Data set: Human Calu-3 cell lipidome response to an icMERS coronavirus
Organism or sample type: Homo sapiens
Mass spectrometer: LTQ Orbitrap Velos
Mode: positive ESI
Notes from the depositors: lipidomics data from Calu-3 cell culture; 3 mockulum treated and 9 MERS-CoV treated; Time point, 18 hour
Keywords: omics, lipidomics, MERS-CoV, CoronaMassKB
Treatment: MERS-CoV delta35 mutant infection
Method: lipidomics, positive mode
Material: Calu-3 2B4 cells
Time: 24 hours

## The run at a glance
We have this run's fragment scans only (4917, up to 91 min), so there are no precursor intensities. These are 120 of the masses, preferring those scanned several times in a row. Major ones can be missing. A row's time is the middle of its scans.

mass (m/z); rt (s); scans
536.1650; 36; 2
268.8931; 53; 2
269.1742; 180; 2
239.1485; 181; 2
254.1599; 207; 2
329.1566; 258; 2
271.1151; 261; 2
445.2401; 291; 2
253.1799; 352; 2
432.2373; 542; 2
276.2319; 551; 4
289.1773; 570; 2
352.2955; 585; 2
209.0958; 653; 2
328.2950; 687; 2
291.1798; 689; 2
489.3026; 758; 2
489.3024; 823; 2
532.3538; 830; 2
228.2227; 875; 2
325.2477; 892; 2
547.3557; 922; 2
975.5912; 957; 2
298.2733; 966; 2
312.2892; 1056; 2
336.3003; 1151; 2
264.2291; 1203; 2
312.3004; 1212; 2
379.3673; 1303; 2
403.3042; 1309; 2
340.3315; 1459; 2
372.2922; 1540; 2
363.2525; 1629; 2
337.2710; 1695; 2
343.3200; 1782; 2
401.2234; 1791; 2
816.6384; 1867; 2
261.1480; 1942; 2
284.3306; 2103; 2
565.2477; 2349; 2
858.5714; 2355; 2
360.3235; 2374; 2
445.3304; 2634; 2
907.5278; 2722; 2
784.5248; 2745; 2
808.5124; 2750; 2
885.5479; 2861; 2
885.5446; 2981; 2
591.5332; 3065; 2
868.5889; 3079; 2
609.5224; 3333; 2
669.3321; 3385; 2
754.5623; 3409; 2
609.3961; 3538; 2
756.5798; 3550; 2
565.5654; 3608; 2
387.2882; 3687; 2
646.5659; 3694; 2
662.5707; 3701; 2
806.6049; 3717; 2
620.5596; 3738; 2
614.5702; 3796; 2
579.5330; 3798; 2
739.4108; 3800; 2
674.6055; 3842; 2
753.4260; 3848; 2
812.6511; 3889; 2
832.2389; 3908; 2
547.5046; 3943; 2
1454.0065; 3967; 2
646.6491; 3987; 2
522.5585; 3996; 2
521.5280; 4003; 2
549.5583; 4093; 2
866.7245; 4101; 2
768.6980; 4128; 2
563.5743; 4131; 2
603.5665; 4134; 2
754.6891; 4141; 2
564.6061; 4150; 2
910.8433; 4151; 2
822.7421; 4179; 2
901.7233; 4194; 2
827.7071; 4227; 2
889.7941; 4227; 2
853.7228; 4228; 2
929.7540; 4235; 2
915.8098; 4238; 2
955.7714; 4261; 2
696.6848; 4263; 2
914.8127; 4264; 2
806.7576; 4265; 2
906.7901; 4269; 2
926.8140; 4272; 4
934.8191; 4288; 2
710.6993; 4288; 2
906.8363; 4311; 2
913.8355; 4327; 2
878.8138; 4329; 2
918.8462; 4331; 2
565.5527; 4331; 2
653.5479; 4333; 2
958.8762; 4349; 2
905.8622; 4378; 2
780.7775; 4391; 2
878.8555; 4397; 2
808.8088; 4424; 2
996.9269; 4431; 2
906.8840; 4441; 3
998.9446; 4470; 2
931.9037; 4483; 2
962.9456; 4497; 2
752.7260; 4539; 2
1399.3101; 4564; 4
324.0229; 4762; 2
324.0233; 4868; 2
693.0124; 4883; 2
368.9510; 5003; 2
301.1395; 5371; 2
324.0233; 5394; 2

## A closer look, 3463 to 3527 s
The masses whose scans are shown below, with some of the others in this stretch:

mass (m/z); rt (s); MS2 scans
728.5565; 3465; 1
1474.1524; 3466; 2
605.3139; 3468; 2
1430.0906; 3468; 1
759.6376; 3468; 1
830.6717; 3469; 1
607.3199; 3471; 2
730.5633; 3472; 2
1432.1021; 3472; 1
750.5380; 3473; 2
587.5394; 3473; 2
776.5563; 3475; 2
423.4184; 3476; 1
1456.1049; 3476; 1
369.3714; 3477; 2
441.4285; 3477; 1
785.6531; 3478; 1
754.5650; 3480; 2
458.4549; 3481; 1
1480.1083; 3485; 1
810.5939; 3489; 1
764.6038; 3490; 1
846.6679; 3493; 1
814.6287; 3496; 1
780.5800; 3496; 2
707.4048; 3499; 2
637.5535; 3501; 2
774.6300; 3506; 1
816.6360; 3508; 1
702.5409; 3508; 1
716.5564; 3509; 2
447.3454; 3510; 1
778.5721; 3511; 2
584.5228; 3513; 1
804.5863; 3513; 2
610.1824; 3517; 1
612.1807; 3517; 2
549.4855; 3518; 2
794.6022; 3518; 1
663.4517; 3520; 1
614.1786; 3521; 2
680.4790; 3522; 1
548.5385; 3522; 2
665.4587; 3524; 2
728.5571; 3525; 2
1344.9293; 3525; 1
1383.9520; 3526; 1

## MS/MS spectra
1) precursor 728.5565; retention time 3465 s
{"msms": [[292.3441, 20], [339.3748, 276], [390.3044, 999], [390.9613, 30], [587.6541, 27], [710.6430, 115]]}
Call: A weak lead: PE 36:1, C41H80NO8P, [M+H-H2O]+. This scan alone may not settle the call. Estimated probability 0.67.

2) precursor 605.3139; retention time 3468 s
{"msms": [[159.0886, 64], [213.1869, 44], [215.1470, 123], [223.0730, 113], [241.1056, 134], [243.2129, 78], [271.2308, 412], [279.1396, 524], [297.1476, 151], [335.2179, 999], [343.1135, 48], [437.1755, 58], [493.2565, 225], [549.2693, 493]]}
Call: Ion formula C33H51O6P2+; adduct and structure open. This scan alone may not settle the call.

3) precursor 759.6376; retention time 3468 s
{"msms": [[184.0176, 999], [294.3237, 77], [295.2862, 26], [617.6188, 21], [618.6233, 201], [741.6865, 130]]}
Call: Ion formula probably C43H88N2O6P+. This scan alone may not settle the call.

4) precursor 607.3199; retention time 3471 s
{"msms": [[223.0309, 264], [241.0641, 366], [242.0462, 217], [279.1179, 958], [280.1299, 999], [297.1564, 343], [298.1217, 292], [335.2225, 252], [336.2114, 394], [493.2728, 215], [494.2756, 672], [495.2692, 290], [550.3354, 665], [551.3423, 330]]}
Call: Ion formula probably C33H51O6P2+. The selected precursor is its M+2 isotope peak.

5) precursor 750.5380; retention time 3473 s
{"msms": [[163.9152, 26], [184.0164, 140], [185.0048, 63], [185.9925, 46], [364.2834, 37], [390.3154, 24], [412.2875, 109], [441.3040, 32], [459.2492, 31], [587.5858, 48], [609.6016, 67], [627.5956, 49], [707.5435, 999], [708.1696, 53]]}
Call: Ion formula C41H78NNaO7P+; adduct and structure open. This scan alone may not settle the call. Some main peaks are unassigned, so the spectrum may be mixed.

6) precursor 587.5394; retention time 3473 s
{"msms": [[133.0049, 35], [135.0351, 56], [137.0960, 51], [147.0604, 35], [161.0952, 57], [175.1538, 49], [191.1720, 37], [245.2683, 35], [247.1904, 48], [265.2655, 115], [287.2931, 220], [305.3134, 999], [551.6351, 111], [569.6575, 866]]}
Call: Ion formula probably C39H71O3+. This scan alone may not settle the call. Some main peaks are unassigned, so the spectrum may be mixed.

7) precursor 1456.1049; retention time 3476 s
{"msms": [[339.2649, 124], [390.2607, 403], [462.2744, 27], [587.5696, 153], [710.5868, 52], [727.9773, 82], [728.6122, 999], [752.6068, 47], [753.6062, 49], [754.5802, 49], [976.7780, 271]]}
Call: Ion formula probably C82H157N2O14P2+. This ion alone may not settle the call. Some main peaks are unassigned, so the spectrum may be mixed.

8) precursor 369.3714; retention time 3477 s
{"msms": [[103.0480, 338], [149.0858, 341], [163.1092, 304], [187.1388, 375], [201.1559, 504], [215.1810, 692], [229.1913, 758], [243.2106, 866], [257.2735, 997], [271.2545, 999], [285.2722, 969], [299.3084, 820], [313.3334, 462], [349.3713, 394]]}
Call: Ion formula probably C24H49O2+. Some main peaks are unassigned, so the spectrum may be mixed.

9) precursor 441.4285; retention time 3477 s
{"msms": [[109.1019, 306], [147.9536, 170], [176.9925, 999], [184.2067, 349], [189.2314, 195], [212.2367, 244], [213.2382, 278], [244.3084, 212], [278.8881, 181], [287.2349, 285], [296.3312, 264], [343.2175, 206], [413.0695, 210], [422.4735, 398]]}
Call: Ion formula probably C28H57O3+. This ion alone may not settle the call.

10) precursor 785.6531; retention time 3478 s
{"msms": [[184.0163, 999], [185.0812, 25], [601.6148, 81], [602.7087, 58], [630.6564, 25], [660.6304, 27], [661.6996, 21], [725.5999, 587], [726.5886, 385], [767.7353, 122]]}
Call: C45H90N2O6P+; most likely C45H89N2O6P as [M+H]+. No structure assigned. This scan alone may not settle the call. Estimated probability 0.76.
Fragment ions: 725.5999: C42H82N2O5P+ (C3H8O lost); 184.0163: C7H7NO3P+

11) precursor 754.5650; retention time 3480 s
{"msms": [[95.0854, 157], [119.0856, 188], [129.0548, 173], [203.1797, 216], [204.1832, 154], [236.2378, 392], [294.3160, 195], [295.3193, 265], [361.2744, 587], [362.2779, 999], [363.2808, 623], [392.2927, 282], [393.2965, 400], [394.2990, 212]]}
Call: Small ions: 129.0548 C6H9O3+, 119.0856 C9H11+, 95.0854 C7H11+. No formula scored well. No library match.

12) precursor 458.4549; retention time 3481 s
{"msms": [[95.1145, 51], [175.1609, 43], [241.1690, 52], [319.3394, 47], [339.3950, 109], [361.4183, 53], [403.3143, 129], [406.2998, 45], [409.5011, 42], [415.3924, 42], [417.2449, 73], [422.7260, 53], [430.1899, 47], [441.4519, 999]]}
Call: Ion formula probably C28H60NO3+. This scan alone may not settle the call.

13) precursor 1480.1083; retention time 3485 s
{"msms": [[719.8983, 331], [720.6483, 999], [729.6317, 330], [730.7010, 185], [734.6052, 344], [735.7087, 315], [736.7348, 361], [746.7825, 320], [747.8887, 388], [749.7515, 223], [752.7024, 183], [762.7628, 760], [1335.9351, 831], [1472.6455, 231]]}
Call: Ion formula probably C84H157N2O14P2+. This ion alone may not settle the call. Some main peaks are unassigned, so the spectrum may be mixed.

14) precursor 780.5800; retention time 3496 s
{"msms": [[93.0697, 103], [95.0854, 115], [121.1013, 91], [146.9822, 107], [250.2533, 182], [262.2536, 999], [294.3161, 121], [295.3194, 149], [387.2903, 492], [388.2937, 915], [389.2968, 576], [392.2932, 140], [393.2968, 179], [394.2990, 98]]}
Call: Ion formula probably C45H81NO7P+. The selected precursor is its M+2 isotope peak. Estimated probability 0.55.

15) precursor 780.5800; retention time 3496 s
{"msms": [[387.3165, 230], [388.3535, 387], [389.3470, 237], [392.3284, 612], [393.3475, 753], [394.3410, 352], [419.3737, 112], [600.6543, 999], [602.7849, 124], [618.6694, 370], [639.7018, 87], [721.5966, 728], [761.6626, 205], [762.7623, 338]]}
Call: Ion formula probably C45H81NO7P+. The selected precursor is its M+2 isotope peak.

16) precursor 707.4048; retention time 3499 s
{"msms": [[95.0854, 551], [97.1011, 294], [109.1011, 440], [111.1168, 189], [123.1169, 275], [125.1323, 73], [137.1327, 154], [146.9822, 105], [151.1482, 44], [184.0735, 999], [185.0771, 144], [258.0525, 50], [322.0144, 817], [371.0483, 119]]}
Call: Small ions: 137.1327 C10H17+, 125.1323 C9H17+, 123.1169 C9H15+, 111.1168 C8H15+, 109.1011 C8H13+, 97.1011 C7H13+, 95.0854 C7H11+. No formula scored well. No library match.

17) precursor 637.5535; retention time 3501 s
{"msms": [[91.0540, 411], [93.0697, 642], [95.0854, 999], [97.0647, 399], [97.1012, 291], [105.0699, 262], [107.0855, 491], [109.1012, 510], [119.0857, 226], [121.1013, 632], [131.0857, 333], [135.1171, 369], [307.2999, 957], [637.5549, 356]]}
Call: Ion formula probably C43H73O3+.
Fragment ions: 637.5549: C43H73O3+ (precursor); 307.2999: C21H39O+; 135.1171: C10H15+; 131.0857: C10H11+; 121.1013: C9H13+; 119.0857: C9H11+; 109.1012: C8H13+; 107.0855: C8H11+; 105.0699: C8H9+; 97.1012: C7H13+; 97.0647: C6H9O+; 95.0854: C7H11+; 93.0697: C7H9+; 91.0540: C7H7+

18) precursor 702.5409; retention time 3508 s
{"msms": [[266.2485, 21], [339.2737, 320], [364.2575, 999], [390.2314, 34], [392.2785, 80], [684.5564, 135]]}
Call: Ion formula probably C39H77NO7P+. This scan alone may not settle the call.

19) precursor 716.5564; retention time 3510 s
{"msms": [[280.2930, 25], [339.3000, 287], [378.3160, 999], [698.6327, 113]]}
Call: C40H79NO7P+; most likely C40H78NO7P as [M+H]+. No structure assigned. This scan alone may not settle the call. Estimated probability 0.93.
Fragment ions: 378.3160: C27H40N+

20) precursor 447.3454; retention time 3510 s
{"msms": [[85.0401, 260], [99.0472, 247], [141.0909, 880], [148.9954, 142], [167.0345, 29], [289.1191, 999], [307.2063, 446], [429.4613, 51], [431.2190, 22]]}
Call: Ion formula probably C28H47O4+. Some main peaks are unassigned, so the spectrum may be mixed.

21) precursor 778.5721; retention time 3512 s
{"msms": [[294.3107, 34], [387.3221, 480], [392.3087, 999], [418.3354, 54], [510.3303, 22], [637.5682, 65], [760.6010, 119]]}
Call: Ion formula C45H81NO7P+; adduct and structure open. Estimated probability 0.98. Class: Glycerophospholipids. This scan alone may not settle the call.
Fragment ions: 637.5682: C40H78O3P+

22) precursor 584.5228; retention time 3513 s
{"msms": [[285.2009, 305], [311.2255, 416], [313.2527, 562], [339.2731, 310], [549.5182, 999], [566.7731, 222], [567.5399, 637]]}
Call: Ion formula probably C35H70NO5+. This scan alone may not settle the call. Some main peaks are unassigned, so the spectrum may be mixed.

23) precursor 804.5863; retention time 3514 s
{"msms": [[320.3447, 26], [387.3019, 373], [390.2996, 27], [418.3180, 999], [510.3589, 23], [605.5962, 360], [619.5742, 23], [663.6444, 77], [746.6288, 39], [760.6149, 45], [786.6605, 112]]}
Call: Ion formula C47H83NO7P+; adduct and structure open. This scan alone may not settle the call.

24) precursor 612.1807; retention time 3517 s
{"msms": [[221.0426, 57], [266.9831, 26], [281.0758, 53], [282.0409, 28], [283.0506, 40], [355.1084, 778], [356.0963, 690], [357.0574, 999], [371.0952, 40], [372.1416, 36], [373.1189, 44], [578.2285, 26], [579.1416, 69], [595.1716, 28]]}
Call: Reads as siloxane background ion. This scan alone may not settle the call. Estimated probability 0.93.

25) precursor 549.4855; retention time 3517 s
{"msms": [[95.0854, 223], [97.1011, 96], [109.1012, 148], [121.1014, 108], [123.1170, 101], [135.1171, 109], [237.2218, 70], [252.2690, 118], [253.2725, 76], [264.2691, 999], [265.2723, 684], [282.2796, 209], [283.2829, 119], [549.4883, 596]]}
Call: Small ions: 135.1171 C10H15+, 123.1170 C9H15+, 121.1014 C9H13+, 109.1012 C8H13+, 97.1011 C7H13+, 95.0854 C7H11+. No formula scored well. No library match.

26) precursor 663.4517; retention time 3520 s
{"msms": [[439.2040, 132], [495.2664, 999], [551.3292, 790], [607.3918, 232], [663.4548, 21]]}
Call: Likely Tris(2,4-di-tert-butylphenyl)phosphate, CC(C)(C)c1ccc(OP(=O)(Oc2ccc(C(C)(C)C)cc2C(C)(C)C)Oc2ccc(C(C)(C)C)cc2C(C)(C)C)c(C(C)(C)C)c1 or a close isomer (C42H63O4P, [M+H]+). Estimated probability 0.75.
Fragment ions: 663.4548: C42H64O4P+ (precursor); 607.3918: C38H56O4P+ (C4H8 lost); 551.3292: C34H48O4P+; 495.2664: C30H40O4P+; 439.2040: C26H32O4P+
Chance of each structure for C42H63O4P [M+H]+: 40% Tris(2,4-di-tert-butylphenyl)phosphate, CC(C)(C)c1ccc(OP(=O)(Oc2ccc(C(C)(C)C)cc2C(C)(C)C)Oc2ccc(C(C)(C)C)cc2C(C)(C)C)c(C(C)(C)C)c1; 4% tris(3,5-ditert-butylphenyl) phosphate, CC(C)(C)c1cc(OP(=O)(Oc2cc(C(C)(C)C)cc(C(C)(C)C)c2)Oc2cc(C(C)(C)C)cc(C(C)(C)C)c2)cc(C(C)(C)C)c1; 56% none of these

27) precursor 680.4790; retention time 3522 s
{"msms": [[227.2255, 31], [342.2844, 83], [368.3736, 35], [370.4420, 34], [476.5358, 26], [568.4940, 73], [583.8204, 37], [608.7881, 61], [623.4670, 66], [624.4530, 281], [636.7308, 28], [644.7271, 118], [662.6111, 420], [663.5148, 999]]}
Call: Ion formula probably C42H67NO4P+. This ion alone may not settle the call. Some main peaks are unassigned, so the spectrum may be mixed.

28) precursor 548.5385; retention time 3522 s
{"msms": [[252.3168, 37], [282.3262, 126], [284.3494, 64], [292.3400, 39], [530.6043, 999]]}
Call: Ion formula C36H70NO2+; adduct and structure open. This scan alone may not settle the call. Some main peaks are unassigned, so the spectrum may be mixed.

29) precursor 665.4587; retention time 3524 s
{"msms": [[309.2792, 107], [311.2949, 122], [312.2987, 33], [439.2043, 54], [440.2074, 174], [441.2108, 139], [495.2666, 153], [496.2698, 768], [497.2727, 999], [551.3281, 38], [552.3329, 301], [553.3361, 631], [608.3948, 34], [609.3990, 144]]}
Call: Ion formula probably C42H64O4P+. The selected precursor is its M+2 isotope peak.

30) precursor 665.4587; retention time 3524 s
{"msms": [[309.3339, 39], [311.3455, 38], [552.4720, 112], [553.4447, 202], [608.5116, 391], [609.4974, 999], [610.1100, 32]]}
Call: Ion formula probably C42H64O4P+. The selected precursor is its M+2 isotope peak.

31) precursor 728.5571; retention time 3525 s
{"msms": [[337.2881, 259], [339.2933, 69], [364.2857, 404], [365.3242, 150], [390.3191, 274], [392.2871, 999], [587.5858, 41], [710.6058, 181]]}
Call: Ion formula C41H79NO7P+; adduct and structure open. This scan alone may not settle the call.

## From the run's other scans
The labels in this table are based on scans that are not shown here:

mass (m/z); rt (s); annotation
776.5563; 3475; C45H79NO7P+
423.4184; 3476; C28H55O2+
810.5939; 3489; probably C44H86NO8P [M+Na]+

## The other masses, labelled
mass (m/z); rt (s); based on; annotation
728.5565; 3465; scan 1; tentatively PE 36:1, C41H80NO8P [M+H-H2O]+
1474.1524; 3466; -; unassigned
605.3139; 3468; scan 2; probably C33H51O6P2+
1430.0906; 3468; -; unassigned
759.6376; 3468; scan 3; tentatively C43H88N2O6P+
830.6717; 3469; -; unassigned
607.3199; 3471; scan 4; perhaps an isotope peak of C33H51O6P2+
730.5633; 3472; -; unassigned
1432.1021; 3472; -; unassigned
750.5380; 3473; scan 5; probably C41H78NNaO7P+ (the spectrum may be mixed)
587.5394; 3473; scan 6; tentatively C39H71O3+ (the spectrum may be mixed)
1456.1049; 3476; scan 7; tentatively C82H157N2O14P2+ (the spectrum may be mixed)
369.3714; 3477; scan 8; tentatively C24H49O2+ (the spectrum may be mixed)
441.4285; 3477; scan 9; tentatively C28H57O3+
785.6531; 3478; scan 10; probably C45H89N2O6P [M+H]+
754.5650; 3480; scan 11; unassigned
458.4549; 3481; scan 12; tentatively C28H60NO3+
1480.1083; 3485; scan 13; tentatively C84H157N2O14P2+ (the spectrum may be mixed)
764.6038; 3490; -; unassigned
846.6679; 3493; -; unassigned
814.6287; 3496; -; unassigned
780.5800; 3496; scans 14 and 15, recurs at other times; perhaps an isotope peak of C45H81NO7P+ (perhaps background, or a peak's tail)
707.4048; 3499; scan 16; unassigned
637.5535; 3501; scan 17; tentatively C43H73O3+
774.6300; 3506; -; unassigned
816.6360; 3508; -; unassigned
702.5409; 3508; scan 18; tentatively C39H77NO7P+
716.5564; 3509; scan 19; probably C40H78NO7P [M+H]+
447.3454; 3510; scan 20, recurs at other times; tentatively C28H47O4+ (the spectrum may be mixed) (perhaps background, or a peak's tail)
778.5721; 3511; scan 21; probably C45H81NO7P+
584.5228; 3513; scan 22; tentatively C35H70NO5+ (the spectrum may be mixed)
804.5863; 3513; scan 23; probably C47H83NO7P+
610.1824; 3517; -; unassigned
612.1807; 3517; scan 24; probably a siloxane background ion
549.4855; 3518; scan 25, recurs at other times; unassigned (perhaps background, or a peak's tail)
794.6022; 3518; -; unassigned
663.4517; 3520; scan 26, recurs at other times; likely Tris(2,4-di-tert-butylphenyl)phosphate or an isomer, C42H63O4P [M+H]+, usually a lab contaminant (perhaps background, or a peak's tail)
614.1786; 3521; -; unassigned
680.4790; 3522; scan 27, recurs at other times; tentatively C42H67NO4P+ (the spectrum may be mixed) (perhaps background, or a peak's tail)
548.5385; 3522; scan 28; probably C36H70NO2+ (the spectrum may be mixed)
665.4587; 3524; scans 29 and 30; perhaps an isotope peak of C42H64O4P+
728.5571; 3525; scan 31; probably C41H79NO7P+
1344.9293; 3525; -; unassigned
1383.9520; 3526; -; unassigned